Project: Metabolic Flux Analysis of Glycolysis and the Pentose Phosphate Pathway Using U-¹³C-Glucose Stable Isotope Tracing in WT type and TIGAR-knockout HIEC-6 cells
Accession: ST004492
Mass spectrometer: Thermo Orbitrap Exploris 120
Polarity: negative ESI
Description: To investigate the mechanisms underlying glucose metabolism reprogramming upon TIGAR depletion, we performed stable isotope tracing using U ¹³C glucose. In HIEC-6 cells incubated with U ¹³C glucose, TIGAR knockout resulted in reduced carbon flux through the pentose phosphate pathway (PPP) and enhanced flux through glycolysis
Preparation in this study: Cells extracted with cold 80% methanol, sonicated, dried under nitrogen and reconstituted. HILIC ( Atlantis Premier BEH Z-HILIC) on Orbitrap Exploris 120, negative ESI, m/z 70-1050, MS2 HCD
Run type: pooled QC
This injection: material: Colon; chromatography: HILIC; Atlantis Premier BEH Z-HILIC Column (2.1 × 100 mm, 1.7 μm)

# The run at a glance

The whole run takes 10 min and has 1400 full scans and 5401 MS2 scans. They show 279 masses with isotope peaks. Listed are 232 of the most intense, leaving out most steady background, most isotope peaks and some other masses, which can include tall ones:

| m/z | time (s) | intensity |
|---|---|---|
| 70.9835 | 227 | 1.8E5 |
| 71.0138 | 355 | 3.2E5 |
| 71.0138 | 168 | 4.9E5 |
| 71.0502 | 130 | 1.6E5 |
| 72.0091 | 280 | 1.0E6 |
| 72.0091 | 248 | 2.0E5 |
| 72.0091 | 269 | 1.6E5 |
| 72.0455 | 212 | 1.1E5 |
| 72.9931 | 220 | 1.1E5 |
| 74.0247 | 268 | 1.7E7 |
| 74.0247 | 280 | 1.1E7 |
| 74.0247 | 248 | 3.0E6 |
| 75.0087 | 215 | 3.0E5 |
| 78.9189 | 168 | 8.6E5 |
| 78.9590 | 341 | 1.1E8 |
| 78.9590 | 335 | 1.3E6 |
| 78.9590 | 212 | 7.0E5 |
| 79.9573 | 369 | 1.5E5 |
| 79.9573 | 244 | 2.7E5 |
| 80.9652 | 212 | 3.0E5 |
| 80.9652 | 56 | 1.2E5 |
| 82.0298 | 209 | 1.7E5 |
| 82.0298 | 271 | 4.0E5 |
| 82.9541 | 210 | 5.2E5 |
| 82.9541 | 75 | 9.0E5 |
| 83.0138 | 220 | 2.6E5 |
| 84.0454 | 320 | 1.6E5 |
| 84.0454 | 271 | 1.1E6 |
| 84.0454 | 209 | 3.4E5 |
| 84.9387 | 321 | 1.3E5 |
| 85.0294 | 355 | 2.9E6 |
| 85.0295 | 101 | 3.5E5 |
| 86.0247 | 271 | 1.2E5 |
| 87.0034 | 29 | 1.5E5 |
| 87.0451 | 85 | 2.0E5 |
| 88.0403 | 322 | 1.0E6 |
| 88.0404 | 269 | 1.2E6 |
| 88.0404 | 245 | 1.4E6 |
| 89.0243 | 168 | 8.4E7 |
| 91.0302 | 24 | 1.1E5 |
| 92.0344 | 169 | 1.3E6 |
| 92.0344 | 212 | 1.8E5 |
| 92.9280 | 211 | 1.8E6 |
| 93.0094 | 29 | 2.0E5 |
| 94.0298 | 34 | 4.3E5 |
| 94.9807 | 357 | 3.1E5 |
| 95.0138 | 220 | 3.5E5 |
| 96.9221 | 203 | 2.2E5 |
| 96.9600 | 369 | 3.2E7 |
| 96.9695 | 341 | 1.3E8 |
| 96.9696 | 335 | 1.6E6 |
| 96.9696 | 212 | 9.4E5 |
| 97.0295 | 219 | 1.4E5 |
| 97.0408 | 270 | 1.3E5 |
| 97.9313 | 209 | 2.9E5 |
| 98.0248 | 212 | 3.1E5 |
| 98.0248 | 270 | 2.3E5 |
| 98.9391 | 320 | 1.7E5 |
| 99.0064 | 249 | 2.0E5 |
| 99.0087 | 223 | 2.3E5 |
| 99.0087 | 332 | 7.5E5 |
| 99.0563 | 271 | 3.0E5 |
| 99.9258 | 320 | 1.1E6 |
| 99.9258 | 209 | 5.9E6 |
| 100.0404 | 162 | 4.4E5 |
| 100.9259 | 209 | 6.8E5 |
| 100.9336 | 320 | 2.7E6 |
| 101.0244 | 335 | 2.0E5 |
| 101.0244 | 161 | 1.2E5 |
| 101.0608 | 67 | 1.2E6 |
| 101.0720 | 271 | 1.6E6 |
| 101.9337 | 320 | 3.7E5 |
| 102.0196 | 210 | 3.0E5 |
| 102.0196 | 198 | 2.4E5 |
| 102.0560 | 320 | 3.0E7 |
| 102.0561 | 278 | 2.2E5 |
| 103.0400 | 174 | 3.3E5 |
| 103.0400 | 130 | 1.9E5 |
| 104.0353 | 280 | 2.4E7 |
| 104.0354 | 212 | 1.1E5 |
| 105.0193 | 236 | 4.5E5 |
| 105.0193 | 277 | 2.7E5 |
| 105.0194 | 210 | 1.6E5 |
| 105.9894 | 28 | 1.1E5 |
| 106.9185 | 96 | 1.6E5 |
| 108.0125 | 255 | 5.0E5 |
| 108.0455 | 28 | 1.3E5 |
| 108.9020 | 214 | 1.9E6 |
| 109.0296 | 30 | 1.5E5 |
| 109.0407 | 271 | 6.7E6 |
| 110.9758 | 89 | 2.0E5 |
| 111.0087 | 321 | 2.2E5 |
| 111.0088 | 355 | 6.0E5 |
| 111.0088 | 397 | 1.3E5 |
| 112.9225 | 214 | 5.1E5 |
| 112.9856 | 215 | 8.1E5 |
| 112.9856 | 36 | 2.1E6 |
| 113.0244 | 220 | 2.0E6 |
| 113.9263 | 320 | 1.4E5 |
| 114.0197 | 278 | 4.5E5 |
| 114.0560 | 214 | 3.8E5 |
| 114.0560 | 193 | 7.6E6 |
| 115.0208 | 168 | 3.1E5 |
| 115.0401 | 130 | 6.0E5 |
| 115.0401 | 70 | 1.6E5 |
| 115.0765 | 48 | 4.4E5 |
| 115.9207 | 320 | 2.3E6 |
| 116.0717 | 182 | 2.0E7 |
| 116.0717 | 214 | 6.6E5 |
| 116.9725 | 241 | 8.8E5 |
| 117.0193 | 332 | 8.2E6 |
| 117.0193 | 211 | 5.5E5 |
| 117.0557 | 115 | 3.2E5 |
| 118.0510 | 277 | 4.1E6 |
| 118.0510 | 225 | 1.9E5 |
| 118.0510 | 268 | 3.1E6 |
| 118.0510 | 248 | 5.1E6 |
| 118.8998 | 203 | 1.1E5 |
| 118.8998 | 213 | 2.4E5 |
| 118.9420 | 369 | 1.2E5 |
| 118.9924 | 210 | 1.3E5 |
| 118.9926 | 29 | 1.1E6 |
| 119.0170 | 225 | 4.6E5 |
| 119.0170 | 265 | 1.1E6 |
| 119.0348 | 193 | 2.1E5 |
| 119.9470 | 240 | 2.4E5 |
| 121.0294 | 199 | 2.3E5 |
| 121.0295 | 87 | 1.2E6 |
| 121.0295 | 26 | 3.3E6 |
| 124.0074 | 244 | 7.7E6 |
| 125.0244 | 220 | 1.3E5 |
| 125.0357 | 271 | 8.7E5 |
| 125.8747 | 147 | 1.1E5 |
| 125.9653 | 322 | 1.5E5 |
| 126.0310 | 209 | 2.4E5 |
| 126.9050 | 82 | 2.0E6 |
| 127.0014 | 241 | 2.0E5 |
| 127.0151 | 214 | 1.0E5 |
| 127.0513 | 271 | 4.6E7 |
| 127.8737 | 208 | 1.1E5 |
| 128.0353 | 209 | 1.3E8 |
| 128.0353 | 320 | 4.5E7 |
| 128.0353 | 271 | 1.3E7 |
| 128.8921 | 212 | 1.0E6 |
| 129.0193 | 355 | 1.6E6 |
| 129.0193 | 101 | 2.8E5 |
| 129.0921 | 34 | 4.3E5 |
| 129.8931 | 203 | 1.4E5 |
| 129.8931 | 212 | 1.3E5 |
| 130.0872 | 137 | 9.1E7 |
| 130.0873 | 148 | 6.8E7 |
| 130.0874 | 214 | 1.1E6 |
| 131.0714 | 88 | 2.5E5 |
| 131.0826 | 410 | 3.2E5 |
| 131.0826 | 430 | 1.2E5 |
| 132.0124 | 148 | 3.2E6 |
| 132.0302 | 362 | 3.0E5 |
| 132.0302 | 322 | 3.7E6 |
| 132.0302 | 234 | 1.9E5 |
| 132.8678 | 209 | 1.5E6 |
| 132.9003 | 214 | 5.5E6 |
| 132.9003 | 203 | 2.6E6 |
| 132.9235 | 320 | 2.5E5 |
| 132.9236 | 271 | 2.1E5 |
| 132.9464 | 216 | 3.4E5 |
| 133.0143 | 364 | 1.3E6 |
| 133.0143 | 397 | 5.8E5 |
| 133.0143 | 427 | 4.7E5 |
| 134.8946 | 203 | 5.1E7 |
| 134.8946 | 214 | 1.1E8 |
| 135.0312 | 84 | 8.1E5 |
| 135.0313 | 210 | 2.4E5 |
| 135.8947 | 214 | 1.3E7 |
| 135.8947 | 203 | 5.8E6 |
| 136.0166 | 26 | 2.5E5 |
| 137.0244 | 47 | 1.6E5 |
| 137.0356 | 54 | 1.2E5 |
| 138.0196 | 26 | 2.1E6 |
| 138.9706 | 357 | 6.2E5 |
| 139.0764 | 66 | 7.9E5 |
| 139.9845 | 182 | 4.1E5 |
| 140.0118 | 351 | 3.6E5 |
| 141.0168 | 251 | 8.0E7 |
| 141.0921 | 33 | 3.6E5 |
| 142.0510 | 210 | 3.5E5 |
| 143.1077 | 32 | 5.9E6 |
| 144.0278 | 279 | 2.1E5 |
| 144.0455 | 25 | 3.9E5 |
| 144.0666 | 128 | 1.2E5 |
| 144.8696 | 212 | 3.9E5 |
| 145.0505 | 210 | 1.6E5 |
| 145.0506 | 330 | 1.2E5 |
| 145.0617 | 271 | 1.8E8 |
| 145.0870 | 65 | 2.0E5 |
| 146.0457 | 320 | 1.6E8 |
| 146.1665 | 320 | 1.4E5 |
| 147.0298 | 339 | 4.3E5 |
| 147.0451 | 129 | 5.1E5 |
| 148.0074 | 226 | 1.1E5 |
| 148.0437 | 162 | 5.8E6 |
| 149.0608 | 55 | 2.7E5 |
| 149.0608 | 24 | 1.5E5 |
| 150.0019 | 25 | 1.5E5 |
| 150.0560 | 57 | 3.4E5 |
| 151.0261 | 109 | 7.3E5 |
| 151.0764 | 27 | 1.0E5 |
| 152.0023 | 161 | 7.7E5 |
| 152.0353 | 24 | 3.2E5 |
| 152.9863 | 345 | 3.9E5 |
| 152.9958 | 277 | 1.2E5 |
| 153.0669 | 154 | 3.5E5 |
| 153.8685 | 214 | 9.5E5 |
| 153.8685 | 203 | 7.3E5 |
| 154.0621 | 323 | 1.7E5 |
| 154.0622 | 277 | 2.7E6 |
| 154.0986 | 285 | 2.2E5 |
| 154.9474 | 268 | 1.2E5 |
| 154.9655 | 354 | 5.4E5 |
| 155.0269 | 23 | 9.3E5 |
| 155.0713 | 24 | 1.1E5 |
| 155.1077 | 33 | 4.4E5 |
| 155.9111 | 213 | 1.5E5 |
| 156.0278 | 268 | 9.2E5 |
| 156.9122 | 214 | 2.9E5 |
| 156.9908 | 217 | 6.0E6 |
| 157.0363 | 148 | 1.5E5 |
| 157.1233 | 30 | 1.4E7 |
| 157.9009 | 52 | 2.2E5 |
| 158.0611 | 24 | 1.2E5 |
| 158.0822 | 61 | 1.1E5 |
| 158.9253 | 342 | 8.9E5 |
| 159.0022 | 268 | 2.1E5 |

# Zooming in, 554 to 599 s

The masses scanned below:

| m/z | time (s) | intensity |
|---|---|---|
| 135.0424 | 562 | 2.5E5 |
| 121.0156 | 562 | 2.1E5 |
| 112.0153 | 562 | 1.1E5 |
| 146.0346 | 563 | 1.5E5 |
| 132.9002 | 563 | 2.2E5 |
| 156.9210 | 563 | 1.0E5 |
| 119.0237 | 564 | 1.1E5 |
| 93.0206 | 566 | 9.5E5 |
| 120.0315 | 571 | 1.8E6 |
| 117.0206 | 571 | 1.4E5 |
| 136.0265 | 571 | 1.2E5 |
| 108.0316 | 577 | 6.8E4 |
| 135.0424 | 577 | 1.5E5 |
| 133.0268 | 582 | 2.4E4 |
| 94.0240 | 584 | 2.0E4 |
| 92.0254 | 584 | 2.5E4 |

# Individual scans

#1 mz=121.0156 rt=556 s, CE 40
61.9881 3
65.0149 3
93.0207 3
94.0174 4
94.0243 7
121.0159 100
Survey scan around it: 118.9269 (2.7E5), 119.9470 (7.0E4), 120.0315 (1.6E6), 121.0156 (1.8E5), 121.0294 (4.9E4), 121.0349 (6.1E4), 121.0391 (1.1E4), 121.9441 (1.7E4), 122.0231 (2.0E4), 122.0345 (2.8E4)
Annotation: Ion formula probably C4HN4O-.

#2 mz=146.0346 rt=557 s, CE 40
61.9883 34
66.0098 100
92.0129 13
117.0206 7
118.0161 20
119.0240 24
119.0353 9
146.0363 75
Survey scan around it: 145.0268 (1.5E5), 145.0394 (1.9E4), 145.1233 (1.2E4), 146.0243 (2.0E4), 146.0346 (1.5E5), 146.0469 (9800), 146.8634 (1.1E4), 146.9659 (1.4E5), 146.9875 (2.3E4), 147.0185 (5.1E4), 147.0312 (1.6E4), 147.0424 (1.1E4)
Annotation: Ion formula probably C7H4N3O-. Estimated probability 0.68.

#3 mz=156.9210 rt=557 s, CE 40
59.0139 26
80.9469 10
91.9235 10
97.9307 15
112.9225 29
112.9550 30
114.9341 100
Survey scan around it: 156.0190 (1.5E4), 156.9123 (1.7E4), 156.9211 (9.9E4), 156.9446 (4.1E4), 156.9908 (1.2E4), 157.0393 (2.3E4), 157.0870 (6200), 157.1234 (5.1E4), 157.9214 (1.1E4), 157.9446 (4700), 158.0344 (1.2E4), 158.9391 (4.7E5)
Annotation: Reads as inorganic or metal-containing ion. Estimated probability 0.80. The spectrum may be mixed.

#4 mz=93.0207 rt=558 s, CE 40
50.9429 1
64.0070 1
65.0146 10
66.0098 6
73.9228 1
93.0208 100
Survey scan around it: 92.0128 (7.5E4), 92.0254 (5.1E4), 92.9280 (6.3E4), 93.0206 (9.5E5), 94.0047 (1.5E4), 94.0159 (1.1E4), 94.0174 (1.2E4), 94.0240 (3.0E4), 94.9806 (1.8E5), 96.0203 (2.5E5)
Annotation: Likely formula C3H2N4 ([M-H]-, ion C3HN4-).

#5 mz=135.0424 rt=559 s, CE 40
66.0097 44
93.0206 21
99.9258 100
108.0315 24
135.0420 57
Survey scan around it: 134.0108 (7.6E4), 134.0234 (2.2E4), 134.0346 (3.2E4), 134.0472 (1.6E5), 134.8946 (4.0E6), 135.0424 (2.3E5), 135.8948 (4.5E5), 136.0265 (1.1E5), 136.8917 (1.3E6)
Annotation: Likely formula C4H4N6 ([M-H]-, ion C4H3N6-). The spectrum may be mixed.

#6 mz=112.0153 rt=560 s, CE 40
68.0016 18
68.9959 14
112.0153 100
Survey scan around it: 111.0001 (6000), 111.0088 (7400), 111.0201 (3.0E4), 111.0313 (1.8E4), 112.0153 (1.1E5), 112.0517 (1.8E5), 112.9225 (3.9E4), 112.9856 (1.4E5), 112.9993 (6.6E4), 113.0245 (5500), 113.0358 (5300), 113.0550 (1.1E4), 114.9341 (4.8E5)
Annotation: Likely formula C3H3N3O2 ([M-H]-, ion C3H2N3O2-). Estimated probability 0.83. The spectrum may be mixed.
Peak assignments: 68.0016: C2N2O-• | 112.0153: C3H2N3O2- precursor

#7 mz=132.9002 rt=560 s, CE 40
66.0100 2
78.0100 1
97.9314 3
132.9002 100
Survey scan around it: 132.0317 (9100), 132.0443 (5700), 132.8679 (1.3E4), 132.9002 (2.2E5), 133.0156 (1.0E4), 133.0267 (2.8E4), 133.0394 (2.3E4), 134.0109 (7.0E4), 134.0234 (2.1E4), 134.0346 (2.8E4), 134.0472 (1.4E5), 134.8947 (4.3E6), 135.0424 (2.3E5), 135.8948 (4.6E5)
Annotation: Reads as inorganic or metal-containing ion. A better scan would help confirm this. Estimated probability 0.78.

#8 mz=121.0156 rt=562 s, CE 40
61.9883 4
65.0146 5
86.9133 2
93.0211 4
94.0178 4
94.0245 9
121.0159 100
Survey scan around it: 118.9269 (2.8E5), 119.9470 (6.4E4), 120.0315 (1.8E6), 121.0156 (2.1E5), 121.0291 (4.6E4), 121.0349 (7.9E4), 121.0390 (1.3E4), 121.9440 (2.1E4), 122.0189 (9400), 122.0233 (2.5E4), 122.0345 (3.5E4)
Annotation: Ion formula probably C4HN4O-.

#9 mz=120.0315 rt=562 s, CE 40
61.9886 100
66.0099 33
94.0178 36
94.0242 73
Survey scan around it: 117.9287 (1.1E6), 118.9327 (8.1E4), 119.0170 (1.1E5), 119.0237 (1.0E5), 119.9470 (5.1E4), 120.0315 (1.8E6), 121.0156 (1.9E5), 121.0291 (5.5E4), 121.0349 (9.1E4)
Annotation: Ion formula probably C4H2N5-. A better scan would help confirm this. Some main peaks are unassigned, so the spectrum may be mixed.

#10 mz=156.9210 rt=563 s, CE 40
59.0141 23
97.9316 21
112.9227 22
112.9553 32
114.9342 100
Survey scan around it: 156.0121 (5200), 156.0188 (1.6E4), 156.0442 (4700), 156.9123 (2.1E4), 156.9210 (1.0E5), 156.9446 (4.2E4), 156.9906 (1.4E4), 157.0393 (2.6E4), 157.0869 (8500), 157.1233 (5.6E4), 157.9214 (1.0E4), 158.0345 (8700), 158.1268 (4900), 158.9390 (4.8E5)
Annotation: Reads as inorganic or metal-containing ion. Estimated probability 0.80. The spectrum may be mixed.

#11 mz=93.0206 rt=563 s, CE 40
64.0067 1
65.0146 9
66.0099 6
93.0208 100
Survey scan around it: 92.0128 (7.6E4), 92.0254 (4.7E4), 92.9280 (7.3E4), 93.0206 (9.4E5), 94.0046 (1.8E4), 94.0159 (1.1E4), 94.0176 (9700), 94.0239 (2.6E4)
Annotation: Likely formula C3H2N4 ([M-H]-, ion C3HN4-).

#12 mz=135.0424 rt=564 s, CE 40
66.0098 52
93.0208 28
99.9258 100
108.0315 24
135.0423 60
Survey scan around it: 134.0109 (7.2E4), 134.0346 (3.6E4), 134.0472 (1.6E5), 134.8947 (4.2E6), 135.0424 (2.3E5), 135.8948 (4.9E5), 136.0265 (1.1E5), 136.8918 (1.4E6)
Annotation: Likely formula C4H4N6 ([M-H]-, ion C4H3N6-). Estimated probability 0.99. The spectrum may be mixed.
Possible structures for C4H4N6 [M-H]- (probability): [1,2,4]triazolo[1,5-a][1,3,5]triazin-7-amine, Nc1ncnc2ncnn12, p=5% | 4,6-diamino-1,3,5-triazine-2-carbonitrile, N#Cc1nc(N)nc(N)n1, p=5% | N=c1nc2nc[nH]nc-2[nH]1 (in silico), p=3% | other, p=87%

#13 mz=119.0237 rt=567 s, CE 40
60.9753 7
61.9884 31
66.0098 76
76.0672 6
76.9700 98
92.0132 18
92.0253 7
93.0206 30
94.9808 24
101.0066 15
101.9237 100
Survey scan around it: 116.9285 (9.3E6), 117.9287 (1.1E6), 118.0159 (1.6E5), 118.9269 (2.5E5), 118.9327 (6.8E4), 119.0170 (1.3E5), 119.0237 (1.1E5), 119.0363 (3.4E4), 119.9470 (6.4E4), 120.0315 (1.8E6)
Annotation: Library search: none. No confident formula. The spectrum may be mixed.

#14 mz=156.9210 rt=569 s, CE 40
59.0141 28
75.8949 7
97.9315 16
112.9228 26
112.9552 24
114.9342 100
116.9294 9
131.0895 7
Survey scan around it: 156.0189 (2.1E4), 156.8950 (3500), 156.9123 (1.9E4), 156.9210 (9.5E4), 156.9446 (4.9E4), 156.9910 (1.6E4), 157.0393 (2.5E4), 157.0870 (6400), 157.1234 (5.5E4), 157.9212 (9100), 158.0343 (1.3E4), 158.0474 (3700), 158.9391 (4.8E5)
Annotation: Reads as inorganic or metal-containing ion. Estimated probability 0.80. The spectrum may be mixed.

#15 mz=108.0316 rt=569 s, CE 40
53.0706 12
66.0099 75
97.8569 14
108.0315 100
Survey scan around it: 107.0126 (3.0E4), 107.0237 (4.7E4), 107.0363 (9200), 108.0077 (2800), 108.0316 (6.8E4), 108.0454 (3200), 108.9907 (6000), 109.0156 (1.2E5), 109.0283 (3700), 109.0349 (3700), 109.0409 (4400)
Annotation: Likely formula C3H3N5 ([M-H]-, ion C3H2N5-). Estimated probability 0.93.

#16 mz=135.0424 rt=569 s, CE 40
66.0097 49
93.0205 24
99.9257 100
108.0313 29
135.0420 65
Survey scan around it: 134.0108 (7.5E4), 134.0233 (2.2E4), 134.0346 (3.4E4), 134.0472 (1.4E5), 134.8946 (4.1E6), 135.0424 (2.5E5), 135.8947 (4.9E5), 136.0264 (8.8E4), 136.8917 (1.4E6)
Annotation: Likely formula C4H4N6 ([M-H]-, ion C4H3N6-). Estimated probability 0.99. The spectrum may be mixed.
Possible structures for C4H4N6 [M-H]- (probability): [1,2,4]triazolo[1,5-a][1,3,5]triazin-7-amine, Nc1ncnc2ncnn12, p=5% | 4,6-diamino-1,3,5-triazine-2-carbonitrile, N#Cc1nc(N)nc(N)n1, p=5% | N=c1nc2nc[nH]nc-2[nH]1 (in silico), p=3% | other, p=87%

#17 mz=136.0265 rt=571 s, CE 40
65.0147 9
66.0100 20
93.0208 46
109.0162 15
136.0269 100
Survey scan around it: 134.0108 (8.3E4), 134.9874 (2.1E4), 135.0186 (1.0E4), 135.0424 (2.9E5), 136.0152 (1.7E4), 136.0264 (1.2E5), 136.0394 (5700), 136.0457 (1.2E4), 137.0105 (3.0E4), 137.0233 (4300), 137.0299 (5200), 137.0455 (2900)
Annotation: Likely formula C4H3N5O ([M-H]-, ion C4H2N5O-). Estimated probability 0.99.
Peak assignments: 65.0147: C3HN2- (loss of CHN3O) | 136.0269: C4H2N5O- precursor

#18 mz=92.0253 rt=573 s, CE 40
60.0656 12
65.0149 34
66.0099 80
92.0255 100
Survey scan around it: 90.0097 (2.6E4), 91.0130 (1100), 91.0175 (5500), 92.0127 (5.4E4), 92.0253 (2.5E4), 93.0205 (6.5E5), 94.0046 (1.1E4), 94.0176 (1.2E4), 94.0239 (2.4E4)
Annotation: Likely formula C4H3N3 ([M-H]-, ion C4H2N3-). Estimated probability 0.86. The spectrum may be mixed.
Peak assignments: 65.0149: C3HN2- (loss of HCN) | 92.0255: C4H2N3- precursor

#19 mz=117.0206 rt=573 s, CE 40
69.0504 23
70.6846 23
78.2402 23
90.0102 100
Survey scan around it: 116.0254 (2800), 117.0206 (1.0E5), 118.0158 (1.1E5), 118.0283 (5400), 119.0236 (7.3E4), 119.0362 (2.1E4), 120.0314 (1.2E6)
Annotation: Composition C5HN4-; not identified further. A better scan would help confirm this. Estimated probability 0.98.
Peak assignments: 90.0102: C4N3- (loss of HCN)

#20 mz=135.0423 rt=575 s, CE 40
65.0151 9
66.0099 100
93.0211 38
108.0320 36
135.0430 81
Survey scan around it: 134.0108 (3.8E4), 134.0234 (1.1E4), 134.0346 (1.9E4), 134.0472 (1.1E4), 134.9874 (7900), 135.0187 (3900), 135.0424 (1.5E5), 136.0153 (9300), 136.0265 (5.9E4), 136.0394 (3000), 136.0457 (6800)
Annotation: Likely formula C4H4N6 ([M-H]-, ion C4H3N6-). Estimated probability 0.99.
Possible structures for C4H4N6 [M-H]- (probability): [1,2,4]triazolo[1,5-a][1,3,5]triazin-7-amine, Nc1ncnc2ncnn12, p=8% | 4,6-diamino-1,3,5-triazine-2-carbonitrile, N#Cc1nc(N)nc(N)n1, p=4% | other, p=88%

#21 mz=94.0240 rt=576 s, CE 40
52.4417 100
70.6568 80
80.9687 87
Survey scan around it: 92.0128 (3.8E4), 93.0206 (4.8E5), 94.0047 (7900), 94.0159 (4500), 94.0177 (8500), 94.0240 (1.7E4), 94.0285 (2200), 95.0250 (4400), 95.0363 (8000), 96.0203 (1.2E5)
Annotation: Composition C3HN4-; not identified further. What was isolated is the M+1 isotope of that ion. The spectrum may be mixed.

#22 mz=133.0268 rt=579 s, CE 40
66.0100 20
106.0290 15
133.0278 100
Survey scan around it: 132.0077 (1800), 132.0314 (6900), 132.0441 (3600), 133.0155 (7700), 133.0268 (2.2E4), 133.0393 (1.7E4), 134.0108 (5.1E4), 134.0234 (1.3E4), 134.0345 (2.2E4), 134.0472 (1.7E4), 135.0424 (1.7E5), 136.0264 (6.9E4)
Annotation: Composition C4HN6-; not identified further. May be an in-source fragment. Estimated probability 0.98.

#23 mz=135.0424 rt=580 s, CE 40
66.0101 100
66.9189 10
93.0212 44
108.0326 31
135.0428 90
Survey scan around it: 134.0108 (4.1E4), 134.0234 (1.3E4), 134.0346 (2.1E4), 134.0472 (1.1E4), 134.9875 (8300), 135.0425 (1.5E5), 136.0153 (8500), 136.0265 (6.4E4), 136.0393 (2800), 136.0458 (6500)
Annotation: Likely formula C4H4N6 ([M-H]-, ion C4H3N6-). Estimated probability 0.99.
Possible structures for C4H4N6 [M-H]- (probability): [1,2,4]triazolo[1,5-a][1,3,5]triazin-7-amine, Nc1ncnc2ncnn12, p=8% | 4,6-diamino-1,3,5-triazine-2-carbonitrile, N#Cc1nc(N)nc(N)n1, p=4% | other, p=88%

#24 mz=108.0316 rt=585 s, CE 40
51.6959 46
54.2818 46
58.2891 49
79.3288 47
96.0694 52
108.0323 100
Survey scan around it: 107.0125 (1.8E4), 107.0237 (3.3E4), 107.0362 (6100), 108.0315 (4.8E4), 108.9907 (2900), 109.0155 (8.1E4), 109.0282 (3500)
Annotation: Composition C3H2N5-; not identified further. May be an in-source fragment. Some main peaks are unassigned, so the spectrum may be mixed.

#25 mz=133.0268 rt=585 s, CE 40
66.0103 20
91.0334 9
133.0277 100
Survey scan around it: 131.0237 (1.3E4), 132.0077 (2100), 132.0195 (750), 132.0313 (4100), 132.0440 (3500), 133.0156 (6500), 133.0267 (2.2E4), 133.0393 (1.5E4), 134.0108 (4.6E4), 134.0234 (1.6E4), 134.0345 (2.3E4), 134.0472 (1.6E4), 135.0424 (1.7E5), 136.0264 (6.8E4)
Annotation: Ion formula probably C4HN6-. May be an in-source fragment. Estimated probability 0.85.

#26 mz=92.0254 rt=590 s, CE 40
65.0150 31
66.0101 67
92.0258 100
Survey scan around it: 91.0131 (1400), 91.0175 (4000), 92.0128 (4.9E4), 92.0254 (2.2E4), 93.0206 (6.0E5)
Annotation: Likely formula C4H3N3 ([M-H]-, ion C4H2N3-). Estimated probability 0.98.
Peak assignments: 65.0150: C3HN2- (loss of HCN) | 92.0258: C4H2N3- precursor

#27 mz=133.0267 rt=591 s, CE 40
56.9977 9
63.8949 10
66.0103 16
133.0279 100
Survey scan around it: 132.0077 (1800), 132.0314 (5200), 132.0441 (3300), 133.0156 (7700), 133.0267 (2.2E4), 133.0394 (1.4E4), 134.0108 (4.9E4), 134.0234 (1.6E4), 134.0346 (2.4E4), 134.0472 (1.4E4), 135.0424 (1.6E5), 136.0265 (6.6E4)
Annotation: Ion formula probably C4HN6-. May be an in-source fragment.

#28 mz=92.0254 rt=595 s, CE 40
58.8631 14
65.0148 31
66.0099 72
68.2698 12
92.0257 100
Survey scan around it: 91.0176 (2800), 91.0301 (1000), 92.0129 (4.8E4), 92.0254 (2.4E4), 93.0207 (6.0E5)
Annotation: Likely formula C4H3N3 ([M-H]-, ion C4H2N3-). Estimated probability 0.98. The spectrum may be mixed.
Peak assignments: 65.0148: C3HN2- (loss of HCN) | 92.0257: C4H2N3- precursor

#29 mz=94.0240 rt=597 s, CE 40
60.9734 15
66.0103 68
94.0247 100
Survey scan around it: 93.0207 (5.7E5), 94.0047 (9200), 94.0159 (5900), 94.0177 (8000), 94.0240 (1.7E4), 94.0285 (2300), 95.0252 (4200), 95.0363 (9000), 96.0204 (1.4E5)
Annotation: Likely formula C3H2N4 ([M-H]-, ion C3HN4-). What was isolated is the M+1 isotope of that ion. Estimated probability 0.93. The spectrum may be mixed.

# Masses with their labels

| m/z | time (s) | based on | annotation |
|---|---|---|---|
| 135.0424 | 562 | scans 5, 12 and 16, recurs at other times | probably C4H4N6 [M-H]- (the spectrum may be mixed) (perhaps background, or a peak's tail) |
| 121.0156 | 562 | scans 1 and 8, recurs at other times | tentatively C4HN4O- (perhaps background, or a peak's tail) |
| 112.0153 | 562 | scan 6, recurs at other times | probably C3H3N3O2 [M-H]- (the spectrum may be mixed) (perhaps background, or a peak's tail) |
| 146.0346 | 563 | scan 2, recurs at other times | tentatively C7H4N3O- (perhaps background, or a peak's tail) |
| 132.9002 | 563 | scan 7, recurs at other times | probably an inorganic or metal-containing ion (perhaps background, or a peak's tail) |
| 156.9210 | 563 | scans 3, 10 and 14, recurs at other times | probably an inorganic or metal-containing ion (perhaps background, or a peak's tail) |
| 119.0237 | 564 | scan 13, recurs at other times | unlabelled (perhaps background, or a peak's tail) |
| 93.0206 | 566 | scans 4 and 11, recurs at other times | probably C3H2N4 [M-H]- (perhaps background, or a peak's tail) |
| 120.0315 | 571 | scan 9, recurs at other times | tentatively C4H2N5- (the spectrum may be mixed) (perhaps background, or a peak's tail) |
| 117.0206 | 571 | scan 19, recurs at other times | probably C5HN4- (perhaps background, or a peak's tail) |
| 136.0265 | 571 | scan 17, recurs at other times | probably C4H3N5O [M-H]- (perhaps background, or a peak's tail) |
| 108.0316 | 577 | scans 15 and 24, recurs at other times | probably C3H3N5 [M-H]- (perhaps background, or a peak's tail) |
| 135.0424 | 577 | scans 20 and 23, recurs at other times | probably C4H4N6 [M-H]- (perhaps background, or a peak's tail) |
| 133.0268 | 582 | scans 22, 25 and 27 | probably C4HN6- |
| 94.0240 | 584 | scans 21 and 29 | perhaps an isotope peak of C3HN4- |
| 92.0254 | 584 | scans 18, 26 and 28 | probably C4H3N3 [M-H]- (the spectrum may be mixed) |